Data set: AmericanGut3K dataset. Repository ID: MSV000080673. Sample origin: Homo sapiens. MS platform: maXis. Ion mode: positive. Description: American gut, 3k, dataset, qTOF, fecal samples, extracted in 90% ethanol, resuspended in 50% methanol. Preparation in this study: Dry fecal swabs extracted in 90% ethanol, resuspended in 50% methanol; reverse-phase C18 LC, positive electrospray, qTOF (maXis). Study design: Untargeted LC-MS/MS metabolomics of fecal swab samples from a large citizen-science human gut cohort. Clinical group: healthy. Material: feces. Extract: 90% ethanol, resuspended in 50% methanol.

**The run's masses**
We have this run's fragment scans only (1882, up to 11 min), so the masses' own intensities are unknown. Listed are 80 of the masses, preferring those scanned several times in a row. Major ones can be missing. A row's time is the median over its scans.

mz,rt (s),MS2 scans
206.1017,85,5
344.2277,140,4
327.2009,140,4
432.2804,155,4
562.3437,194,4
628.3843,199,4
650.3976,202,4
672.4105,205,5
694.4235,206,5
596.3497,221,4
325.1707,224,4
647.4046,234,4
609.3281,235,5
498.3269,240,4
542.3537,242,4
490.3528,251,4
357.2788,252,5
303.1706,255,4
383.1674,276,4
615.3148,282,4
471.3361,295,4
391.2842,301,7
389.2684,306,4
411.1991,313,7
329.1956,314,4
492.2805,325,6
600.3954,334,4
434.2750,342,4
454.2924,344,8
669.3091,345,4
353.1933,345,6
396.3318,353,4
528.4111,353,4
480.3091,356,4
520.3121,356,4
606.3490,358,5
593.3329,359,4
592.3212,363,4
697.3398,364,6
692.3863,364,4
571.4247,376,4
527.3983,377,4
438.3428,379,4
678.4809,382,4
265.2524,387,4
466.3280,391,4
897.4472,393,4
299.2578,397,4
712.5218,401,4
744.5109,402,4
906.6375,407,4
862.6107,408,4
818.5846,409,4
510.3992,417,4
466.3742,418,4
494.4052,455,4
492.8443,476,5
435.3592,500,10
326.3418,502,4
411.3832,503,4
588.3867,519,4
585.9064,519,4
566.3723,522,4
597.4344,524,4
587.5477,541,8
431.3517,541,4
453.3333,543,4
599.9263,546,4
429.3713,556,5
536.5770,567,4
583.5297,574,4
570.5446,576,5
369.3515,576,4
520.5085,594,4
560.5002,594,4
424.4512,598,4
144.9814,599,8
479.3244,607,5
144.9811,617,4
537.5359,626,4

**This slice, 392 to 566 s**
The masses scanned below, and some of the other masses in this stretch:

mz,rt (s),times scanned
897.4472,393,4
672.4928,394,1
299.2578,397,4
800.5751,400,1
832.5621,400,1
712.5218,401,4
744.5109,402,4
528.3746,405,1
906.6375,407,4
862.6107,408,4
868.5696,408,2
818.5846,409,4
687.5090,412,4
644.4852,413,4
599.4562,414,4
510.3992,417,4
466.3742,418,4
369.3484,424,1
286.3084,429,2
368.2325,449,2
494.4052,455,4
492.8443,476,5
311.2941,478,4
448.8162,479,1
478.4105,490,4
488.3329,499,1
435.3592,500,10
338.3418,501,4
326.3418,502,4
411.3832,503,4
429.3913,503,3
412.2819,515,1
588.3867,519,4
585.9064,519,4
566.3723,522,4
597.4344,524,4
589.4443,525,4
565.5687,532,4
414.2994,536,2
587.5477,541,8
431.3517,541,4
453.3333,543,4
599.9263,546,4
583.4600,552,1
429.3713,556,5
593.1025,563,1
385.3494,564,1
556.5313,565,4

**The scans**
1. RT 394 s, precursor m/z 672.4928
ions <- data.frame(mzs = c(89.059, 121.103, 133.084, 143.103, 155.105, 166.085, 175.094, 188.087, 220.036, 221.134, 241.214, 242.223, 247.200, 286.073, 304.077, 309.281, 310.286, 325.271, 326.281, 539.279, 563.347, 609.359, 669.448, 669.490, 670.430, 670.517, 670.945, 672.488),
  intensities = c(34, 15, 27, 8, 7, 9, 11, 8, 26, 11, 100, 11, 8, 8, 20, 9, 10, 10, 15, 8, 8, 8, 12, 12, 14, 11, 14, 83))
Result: Tentative composition C33H70NO12+. This spectrum alone may not be enough to confirm it. Confidence 0.58.
Candidates for C33H66O12 [M+NH4]+, with the chance of each: CCCCCCCCCCCCCOCCOCCOCCOCCOCCOCCOCCOCCOCCOCC(=O)O: 33%; something else: 67%
Assigned peaks: 89.059 C4H9O2+; 155.105 C9H15O2+; 166.085 C9H12NO2+; 220.036 C11H8O5+•; 241.214 C15H29O2+; 325.271 C20H37O3+; 672.488 C33H70NO12+ precursor

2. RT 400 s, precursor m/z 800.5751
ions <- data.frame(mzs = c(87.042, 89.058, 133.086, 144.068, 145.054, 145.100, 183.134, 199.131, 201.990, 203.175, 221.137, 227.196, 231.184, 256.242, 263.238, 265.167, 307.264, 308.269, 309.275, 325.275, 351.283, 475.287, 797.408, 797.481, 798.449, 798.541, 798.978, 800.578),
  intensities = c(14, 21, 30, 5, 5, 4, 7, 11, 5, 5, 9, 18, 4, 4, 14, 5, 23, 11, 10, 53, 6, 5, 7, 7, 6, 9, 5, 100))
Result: Tentative composition C48H79O9+. The selected precursor is its M+1 isotope peak. Confidence 0.59.

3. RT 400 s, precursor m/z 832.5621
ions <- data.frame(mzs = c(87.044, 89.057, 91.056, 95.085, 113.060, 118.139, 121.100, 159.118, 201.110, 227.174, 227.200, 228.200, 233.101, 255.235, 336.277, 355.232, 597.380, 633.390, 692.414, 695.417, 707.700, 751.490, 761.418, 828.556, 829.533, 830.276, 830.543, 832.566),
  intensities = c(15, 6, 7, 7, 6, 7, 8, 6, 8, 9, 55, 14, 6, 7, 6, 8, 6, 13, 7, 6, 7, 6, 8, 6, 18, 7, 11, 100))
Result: By mass alone: 121.100 C9H13+, 113.060 C6H9O2+, 95.085 C7H11+, 87.044 C4H7O2+.

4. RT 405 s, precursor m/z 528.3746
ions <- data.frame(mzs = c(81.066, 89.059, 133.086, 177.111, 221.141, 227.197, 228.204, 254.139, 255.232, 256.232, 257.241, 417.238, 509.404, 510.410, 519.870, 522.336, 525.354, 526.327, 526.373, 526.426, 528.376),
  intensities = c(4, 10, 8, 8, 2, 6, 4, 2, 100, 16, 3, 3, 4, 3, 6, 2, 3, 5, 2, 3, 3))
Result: By mass alone: 133.086 C6H13O3+, 89.059 C4H9O2+.

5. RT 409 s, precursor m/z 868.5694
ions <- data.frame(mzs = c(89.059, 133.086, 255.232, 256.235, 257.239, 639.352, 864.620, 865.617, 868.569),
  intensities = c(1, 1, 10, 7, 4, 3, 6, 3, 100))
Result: By mass alone: 133.086 C6H13O3+, 89.059 C4H9O2+.

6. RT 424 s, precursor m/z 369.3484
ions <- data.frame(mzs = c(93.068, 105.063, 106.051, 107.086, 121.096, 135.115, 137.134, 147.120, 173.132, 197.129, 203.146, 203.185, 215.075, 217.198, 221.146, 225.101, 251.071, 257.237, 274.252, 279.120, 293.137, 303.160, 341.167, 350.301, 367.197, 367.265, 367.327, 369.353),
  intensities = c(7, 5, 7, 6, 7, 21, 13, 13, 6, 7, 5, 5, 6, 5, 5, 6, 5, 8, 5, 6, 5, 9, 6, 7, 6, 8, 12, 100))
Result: By mass alone: 107.086 C8H11+, 106.051 C3H8NO3+.

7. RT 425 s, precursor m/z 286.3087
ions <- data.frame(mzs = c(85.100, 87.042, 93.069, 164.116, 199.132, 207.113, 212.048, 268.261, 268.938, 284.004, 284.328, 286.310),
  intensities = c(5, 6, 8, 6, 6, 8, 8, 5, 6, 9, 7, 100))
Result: Tentative composition C18H40NO+. This scan alone may not settle the call.

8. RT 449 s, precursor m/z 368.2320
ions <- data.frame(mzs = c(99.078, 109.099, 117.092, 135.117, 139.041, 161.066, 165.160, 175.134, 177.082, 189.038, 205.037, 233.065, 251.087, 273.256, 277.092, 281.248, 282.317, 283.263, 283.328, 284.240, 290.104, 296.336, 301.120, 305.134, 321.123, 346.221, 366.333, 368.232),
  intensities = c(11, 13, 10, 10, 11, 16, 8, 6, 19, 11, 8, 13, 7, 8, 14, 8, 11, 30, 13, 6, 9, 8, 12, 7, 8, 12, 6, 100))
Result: By mass alone: 135.117 C10H15+, 117.092 C6H13O2+.

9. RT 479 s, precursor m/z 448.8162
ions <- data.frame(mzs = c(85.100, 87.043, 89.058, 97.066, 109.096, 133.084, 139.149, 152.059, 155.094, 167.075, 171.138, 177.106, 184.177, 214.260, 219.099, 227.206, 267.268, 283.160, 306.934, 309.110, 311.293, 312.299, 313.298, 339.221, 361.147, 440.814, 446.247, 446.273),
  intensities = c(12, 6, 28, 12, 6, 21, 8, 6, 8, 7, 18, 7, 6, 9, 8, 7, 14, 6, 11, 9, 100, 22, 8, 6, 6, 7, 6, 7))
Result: By mass alone: 87.043 C4H7O2+, 85.100 C6H13+.

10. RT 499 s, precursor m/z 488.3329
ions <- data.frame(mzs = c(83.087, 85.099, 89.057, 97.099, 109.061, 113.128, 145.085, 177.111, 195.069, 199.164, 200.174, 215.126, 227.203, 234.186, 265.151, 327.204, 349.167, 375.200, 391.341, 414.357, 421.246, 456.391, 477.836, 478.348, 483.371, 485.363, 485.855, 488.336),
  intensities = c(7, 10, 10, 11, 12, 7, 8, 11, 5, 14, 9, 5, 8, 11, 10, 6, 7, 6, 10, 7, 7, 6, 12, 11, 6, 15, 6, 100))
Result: Tentative composition C27H47NNaO5+. This ion alone may not settle the call.

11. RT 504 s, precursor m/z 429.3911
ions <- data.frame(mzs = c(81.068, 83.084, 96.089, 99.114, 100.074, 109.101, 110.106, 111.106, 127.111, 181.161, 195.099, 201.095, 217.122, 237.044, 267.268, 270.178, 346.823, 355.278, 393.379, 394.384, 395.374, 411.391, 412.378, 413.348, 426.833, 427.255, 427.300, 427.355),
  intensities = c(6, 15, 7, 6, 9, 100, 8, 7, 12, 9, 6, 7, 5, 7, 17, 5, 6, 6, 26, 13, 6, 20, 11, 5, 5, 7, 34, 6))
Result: Tentative composition C26H53O4+. This scan alone may not settle the call. Confidence 0.88.
Assigned peaks: 109.101 C8H13+; 127.111 C8H15O+; 267.268 C18H35O+

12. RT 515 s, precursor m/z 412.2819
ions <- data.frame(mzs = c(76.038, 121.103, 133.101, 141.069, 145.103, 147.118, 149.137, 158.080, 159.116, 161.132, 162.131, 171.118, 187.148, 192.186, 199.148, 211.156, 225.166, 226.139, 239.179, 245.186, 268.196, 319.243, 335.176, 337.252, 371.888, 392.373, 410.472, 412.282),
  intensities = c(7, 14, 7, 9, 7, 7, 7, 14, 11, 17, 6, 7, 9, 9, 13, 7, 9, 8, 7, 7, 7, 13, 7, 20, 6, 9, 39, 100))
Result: Tentative composition C26H38NO3+. This scan alone may not settle the call.

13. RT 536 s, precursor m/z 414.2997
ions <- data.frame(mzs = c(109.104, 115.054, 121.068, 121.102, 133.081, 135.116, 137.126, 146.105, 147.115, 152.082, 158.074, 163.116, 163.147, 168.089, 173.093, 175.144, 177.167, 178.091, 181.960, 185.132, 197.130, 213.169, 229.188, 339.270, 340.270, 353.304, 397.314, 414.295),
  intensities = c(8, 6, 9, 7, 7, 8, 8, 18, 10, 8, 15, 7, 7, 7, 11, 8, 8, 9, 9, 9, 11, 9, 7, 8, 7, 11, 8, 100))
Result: By mass alone: 135.116 C10H15+, 115.054 C9H7+.

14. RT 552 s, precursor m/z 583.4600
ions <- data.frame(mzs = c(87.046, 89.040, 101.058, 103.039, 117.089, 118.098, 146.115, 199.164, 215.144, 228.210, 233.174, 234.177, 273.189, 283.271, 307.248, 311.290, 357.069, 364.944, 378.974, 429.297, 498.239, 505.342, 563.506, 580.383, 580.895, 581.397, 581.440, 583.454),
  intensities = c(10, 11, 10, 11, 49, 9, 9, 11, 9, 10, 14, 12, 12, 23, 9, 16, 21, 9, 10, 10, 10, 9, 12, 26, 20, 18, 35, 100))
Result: By mass alone: 118.098 C4H12N3O+, 103.039 C4H7O3+.

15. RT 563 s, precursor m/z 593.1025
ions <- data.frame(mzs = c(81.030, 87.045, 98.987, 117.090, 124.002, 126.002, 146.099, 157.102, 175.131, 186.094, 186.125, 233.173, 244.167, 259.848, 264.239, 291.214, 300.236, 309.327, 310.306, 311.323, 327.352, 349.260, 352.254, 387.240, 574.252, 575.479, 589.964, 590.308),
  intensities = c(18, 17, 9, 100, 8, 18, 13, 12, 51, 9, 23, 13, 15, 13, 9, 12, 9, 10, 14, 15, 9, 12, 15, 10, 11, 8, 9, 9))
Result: By mass alone: 157.102 C12H13+, 87.045 C4H7O2+.

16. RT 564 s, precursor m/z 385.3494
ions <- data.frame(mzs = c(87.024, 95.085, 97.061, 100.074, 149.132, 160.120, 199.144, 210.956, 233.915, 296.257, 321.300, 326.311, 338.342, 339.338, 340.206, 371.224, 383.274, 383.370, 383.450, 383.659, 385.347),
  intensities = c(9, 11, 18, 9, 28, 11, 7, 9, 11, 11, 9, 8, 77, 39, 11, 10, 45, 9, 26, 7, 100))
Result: By mass alone: 149.132 C11H17+, 95.085 C7H11+.

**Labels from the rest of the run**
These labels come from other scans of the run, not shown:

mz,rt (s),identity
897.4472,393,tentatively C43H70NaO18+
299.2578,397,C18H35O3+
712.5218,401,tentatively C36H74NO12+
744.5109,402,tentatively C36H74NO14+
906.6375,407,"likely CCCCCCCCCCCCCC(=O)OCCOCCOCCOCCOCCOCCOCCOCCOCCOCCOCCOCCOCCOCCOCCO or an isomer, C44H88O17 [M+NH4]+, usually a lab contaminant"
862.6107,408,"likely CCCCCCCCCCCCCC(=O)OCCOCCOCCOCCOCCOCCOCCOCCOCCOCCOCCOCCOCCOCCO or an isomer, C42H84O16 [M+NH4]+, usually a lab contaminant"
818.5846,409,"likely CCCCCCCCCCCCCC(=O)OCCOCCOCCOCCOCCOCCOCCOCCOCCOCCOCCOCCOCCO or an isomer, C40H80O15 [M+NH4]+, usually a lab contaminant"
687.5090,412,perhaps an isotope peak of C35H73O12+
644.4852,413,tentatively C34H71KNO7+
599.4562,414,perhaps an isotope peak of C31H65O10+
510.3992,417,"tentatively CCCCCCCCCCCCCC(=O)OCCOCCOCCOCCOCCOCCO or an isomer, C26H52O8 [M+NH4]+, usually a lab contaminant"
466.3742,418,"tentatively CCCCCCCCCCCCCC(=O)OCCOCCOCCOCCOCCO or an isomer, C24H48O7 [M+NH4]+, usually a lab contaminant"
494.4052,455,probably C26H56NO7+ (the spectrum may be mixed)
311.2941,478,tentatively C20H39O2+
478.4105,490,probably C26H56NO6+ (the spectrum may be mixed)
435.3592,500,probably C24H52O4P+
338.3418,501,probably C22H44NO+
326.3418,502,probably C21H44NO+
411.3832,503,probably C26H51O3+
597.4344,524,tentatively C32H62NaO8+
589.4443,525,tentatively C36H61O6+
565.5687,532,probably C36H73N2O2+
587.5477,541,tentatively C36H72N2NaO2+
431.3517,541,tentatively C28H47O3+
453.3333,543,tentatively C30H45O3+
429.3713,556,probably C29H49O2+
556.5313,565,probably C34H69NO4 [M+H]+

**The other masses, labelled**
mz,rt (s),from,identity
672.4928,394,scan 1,tentatively C33H70NO12+
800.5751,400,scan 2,perhaps an isotope peak of C48H79O9+
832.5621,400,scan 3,unassigned
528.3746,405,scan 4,unassigned
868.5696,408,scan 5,unassigned
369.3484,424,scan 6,unassigned
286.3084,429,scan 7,tentatively C18H40NO+
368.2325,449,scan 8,unassigned
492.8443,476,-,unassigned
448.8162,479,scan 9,unassigned
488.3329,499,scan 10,tentatively C27H47NNaO5+
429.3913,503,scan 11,tentatively C26H53O4+
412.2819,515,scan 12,tentatively C26H38NO3+
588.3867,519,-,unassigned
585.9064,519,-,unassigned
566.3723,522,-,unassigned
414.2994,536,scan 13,unassigned
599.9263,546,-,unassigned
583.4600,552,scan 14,unassigned
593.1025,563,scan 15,unassigned
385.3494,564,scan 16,unassigned